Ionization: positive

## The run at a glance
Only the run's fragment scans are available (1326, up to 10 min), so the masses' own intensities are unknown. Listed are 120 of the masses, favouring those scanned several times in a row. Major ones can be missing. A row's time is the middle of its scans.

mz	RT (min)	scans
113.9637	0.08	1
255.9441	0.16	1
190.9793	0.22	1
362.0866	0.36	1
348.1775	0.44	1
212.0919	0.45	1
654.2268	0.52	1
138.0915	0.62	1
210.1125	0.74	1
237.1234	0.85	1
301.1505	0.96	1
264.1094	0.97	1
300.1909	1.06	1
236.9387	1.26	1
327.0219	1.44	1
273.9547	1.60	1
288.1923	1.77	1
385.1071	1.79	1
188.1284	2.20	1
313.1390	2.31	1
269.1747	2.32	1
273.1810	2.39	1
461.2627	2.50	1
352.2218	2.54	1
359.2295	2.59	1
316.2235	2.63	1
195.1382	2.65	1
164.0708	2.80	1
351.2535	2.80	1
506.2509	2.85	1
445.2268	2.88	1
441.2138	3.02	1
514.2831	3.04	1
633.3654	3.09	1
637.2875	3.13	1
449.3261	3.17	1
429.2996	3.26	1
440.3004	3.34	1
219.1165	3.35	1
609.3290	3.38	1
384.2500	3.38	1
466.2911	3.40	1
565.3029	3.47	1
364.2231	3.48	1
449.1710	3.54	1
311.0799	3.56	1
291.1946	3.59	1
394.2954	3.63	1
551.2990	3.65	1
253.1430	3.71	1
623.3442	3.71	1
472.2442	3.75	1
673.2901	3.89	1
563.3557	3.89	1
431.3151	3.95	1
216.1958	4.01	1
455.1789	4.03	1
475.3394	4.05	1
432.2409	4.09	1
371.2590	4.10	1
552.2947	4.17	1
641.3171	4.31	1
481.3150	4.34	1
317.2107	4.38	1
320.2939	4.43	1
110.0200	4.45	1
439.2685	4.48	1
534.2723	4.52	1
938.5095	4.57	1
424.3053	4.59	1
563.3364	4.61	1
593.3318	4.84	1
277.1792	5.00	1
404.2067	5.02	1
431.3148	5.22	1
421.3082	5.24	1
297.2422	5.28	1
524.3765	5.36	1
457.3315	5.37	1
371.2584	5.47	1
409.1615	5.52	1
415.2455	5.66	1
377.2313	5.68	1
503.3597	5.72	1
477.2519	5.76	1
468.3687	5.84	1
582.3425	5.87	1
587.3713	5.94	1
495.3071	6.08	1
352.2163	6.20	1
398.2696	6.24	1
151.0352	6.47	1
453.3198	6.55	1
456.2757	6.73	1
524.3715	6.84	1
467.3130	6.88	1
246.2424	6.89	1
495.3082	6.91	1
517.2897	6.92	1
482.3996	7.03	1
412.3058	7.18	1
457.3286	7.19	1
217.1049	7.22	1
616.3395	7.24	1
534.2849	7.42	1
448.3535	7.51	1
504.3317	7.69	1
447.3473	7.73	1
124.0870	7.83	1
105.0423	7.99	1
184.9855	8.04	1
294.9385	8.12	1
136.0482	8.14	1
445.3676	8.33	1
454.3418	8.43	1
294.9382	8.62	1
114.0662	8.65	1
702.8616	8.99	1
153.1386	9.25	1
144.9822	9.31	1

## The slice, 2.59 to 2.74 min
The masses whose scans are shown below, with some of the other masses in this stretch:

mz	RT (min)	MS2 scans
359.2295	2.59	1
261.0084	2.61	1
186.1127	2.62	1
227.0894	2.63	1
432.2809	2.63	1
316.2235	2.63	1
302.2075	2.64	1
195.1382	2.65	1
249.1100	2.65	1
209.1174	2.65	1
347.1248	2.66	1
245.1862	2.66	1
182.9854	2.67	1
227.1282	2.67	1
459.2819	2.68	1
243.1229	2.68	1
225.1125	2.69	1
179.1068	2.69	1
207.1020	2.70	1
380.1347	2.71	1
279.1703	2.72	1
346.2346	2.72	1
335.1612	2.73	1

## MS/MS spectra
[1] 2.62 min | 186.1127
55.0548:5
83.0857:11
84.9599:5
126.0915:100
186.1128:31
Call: Peaks explained: 126.0915 C7H12NO+, 83.0857 C6H11+, 55.0548 C4H7+. Composition C9H16NO3+; not identified further.

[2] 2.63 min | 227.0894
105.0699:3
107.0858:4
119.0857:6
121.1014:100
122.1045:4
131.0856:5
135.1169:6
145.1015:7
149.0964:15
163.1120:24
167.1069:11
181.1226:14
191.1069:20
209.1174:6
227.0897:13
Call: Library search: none. Formula: undetermined.

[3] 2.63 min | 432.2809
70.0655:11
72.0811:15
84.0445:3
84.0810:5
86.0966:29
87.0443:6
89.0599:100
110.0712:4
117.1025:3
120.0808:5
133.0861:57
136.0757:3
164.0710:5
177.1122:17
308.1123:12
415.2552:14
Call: Fragment formulas: 415.2552 C18H39O10+, 177.1122 C8H17O4+, 133.0861 C6H13O3+, 89.0599 C4H9O2+. Composition C18H42NO10+; not identified further.

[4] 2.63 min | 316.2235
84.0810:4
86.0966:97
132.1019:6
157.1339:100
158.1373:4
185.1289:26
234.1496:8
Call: Assigned product ions: 185.1289 C9H17N2O2+, 157.1339 C8H17N2O+, 86.0966 C5H12N+. Ion C15H30N3O4+, likely [M+H]+ of C15H29N3O4; structure open.
Chance of each structure for C15H29N3O4 [M+H]+: Ala-Ile-Ile, CCC(C)C(NC(=O)C(NC(=O)C(C)N)C(C)CC)C(=O)O 0.08 | Ala-Ile-Leu, CCC(C)C(NC(=O)C(C)N)C(=O)NC(CC(C)C)C(=O)O 0.06 | Ala-Leu-Ile, CCC(C)C(NC(=O)C(CC(C)C)NC(=O)C(C)N)C(=O)O 0.05 | Ala-Leu-Leu, CC(C)CC(NC(=O)C(CC(C)C)NC(=O)C(C)N)C(=O)O 0.03 | something else 0.78

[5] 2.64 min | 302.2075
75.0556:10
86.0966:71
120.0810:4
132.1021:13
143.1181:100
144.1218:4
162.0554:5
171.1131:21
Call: Fragments: 171.1131 C8H15N2O2+, 143.1181 C7H15N2O+, 86.0966 C5H12N+. Ion C14H28N3O4+, likely [M+H]+ of C14H27N3O4; structure open.
Chance of each structure for C14H27N3O4 [M+H]+: Gly-Ile-Ile, CCC(C)C(NC(=O)C(NC(=O)CN)C(C)CC)C(=O)O 0.17 | Gly-Leu-Ile, CCC(C)C(NC(=O)C(CC(C)C)NC(=O)CN)C(=O)O 0.05 | Gly-Ile-Leu, CCC(C)C(NC(=O)CN)C(=O)NC(CC(C)C)C(=O)O 0.04 | something else 0.74

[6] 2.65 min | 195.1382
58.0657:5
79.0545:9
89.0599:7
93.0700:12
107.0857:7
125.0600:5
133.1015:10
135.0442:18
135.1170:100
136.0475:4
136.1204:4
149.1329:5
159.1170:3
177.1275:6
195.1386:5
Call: Assigned ions: 135.1170 C10H15+, 133.1015 C10H13+, 93.0700 C7H9+. Composition C12H19O2+; not identified further.

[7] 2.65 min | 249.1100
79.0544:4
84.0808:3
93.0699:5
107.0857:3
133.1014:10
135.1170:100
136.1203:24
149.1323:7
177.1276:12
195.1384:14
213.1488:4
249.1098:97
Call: Ion C12H18NaO4+, likely [M+Na]+ of C12H18O4; structure open. Another ion of the same compound would help confirm this.

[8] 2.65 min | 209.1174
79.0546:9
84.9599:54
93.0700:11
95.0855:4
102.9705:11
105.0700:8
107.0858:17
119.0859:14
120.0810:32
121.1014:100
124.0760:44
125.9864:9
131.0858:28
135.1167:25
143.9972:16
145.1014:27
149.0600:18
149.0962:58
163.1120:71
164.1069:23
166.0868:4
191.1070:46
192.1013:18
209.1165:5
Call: Assigned ions: 191.1070 C12H15O2+, 163.1120 C11H15O+, 149.0962 C10H13O+, 145.1014 C11H13+, 131.0858 C10H11+, 121.1014 C9H13+. Level 3: C12H16O3 | [M+H]+ | 2-Methyl-3-methoxy-4-phenylbutyric acid or isomer | COC(Cc1ccccc1)C(C)C(=O)O

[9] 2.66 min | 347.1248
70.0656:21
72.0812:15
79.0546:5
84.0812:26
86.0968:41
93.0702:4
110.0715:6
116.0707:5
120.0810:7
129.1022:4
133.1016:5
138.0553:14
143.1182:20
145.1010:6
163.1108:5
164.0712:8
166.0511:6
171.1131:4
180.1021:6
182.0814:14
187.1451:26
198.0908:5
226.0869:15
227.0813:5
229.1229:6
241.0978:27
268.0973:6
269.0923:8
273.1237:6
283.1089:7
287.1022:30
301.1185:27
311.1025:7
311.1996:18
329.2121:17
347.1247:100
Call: Ion C17H19N2O6+, likely [M+H]+ of C17H18N2O6; structure open. A better scan would help confirm this.

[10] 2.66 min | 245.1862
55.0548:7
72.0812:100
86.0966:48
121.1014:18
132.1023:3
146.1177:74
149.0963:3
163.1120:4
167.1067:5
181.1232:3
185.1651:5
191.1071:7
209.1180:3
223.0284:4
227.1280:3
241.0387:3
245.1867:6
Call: Assigned ions: 146.1177 C7H16NO2+, 121.1014 C9H13+, 86.0966 C5H12N+, 72.0812 C4H10N+. Ion C12H25N2O3+, likely [M+H]+ of C12H24N2O3; structure open.
Chance of each structure for C12H24N2O3 [M+H]+: COC(=O)C(CC(C)C)NC(=O)C(N)C(C)C 0.11 | something else 0.89

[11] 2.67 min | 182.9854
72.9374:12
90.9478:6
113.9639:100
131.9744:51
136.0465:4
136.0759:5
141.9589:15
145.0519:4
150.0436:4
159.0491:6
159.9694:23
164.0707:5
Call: Likely inorganic or metal-containing ion.

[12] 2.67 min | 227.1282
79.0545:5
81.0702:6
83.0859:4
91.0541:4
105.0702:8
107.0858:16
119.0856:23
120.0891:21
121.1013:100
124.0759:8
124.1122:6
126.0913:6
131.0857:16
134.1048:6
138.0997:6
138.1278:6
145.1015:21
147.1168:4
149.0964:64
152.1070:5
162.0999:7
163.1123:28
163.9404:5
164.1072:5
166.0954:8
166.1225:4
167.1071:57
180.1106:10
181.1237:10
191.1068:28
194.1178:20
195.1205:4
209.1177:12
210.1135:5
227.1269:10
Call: Comes out with scan 7, and together they fit one molecule, C12H18O4, as [M+Na]+ there and [M+H]+ here. That would make the ion C12H19O4+.

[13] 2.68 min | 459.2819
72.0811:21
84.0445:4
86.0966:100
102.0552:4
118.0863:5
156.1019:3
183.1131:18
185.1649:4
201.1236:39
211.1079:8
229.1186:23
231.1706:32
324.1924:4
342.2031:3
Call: Peaks explained: 201.1236 C9H17N2O3+, 86.0966 C5H12N+. Ion C21H39N4O7+, likely [M+H]+ of C21H38N4O7; structure open. Class: Polypeptides.
Chance of each structure for C21H38N4O7 [M+H]+: CC(C)CC(NC(=O)C(NC(=O)C(N)CCC(=O)O)C(C)C)C(=O)NC(C(=O)O)C(C)C (in silico) 0.16 | something else 0.84

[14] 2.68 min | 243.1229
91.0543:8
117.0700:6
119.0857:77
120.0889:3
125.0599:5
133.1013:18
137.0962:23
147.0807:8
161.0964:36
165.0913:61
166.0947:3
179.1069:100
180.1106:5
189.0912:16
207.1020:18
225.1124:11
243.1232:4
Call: Peaks explained: 179.1069 C11H15O2+, 165.0913 C10H13O2+, 119.0857 C9H11+. Ion C12H19O5+, likely [M+H]+ of C12H18O5; structure open.

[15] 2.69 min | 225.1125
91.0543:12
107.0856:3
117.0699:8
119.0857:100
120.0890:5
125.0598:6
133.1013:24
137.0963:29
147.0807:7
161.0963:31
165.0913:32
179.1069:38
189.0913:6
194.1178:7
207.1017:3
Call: Elutes with scan 14, and together they fit one molecule, C12H18O5, as [M+H]+ there and [M+H-H2O]+ here. The ion is then C12H17O4+.

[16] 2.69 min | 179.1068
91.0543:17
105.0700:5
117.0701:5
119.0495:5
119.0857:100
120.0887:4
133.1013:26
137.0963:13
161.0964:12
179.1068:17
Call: Assigned product ions: 133.1013 C10H13+, 119.0857 C9H11+. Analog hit: 3-hydroxy-4,6-nonadienoic acid | CCC=CC=CC(O)CC(=O)O | [M+H-H2O]+ | delta +26.0157 | +C2H2. Ion formula C11H15O2+. Probably C2H2 more (two carbons and a double bond); the site is not known. Treat the relationship as a lead only.

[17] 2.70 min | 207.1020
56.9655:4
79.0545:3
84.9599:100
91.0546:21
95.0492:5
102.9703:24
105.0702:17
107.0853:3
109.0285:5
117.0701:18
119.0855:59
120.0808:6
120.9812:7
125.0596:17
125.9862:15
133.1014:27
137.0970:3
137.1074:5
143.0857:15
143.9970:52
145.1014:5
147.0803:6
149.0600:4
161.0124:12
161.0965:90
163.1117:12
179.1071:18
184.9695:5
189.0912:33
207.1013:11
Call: Comes out with scan 14, and together they fit one molecule, C12H18O5, as [M+H]+ there and [M+H-2H2O]+ here. That would make the ion C12H15O3+.
Chance of each structure for C12H14O3 [M+H]+: 4-methyl-2-oxatricyclo[6.3.1.04,12]dodec-7-ene-3,9-dione, CC12CCC=C3C(=O)CCC(OC1=O)C32 0.08 | 3a,4,5,6,9,10-hexahydro-1H-benzo[d][1]benzofuran-2,8-dione, O=C1C=C2CCCC3OC(=O)CC23CC1 0.08 | CC12CCC(=O)C1C1(C=CC(=O)O1)CC2 0.06 | something else 0.78

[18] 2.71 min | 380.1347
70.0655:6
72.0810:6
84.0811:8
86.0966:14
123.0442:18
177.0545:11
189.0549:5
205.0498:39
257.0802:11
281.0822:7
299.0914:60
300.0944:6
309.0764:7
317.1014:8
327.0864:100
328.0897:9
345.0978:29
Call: Assigned ions: 327.0864 C18H15O6+, 299.0914 C17H15O5+, 205.0498 C11H9O4+. Ion C18H22NO8+, likely [M+NH4]+ of C18H18O8; structure open.
Chance of each structure for C18H18O8 [M+NH4]+: 2,3-bis[(3,4-dihydroxyphenyl)methyl]butanedioic acid, O=C(O)C(Cc1ccc(O)c(O)c1)C(Cc1ccc(O)c(O)c1)C(=O)O 0.24 | 2,2-bis[(3,4-dihydroxyphenyl)methyl]butanedioic acid, O=C(O)CC(Cc1ccc(O)c(O)c1)(Cc1ccc(O)c(O)c1)C(=O)O 0.04 | something else 0.72

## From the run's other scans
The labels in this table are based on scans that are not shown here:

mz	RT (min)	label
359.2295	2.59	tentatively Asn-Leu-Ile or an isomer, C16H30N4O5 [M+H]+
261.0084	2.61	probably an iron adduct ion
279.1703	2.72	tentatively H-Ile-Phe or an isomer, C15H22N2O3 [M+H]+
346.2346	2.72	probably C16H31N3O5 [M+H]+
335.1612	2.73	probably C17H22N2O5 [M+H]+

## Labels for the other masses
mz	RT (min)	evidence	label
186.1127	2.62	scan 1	C9H16NO3+
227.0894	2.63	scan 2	unknown
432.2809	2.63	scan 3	C18H42NO10+
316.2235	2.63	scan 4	probably C15H29N3O4 [M+H]+
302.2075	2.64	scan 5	probably C14H27N3O4 [M+H]+
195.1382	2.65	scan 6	C12H19O2+
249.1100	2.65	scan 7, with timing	probably [M+Na]+ of the molecule that gives 227.1282 (C12H18O4)
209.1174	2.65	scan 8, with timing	tentatively 2-Methyl-3-methoxy-4-phenylbutyric acid or an isomer, C12H16O3 [M+H]+, though it may just be [M+H-H2O]+ of the molecule that gives 227.1282 (C12H18O4)
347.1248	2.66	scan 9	probably C17H18N2O6 [M+H]+
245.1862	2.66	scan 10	probably C12H24N2O3 [M+H]+
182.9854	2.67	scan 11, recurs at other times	probably an inorganic or metal-containing ion (perhaps background, or a peak's tail)
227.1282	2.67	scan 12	probably C12H18O4 [M+H]+
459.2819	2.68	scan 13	probably C21H38N4O7 [M+H]+
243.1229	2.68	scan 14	probably C12H18O5 [M+H]+
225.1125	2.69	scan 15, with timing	probably [M+H-H2O]+ of the molecule that gives 243.1229 (C12H18O5)
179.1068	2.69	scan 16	C11H15O2+
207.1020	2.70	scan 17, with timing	probably [M+H-2H2O]+ of the molecule that gives 243.1229 (C12H18O5)
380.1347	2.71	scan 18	probably C18H18O8 [M+NH4]+

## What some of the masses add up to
- At 2.67 min, 2 masses probably come from one molecule, C12H18O4: 227.1282 [M+H]+ and 249.1100 [M+Na]+.
- At 2.68 min, 3 masses probably come from one molecule, C12H18O5: 243.1229 [M+H]+, 225.1125 [M+H-H2O]+ and 207.1020 [M+H-2H2O]+.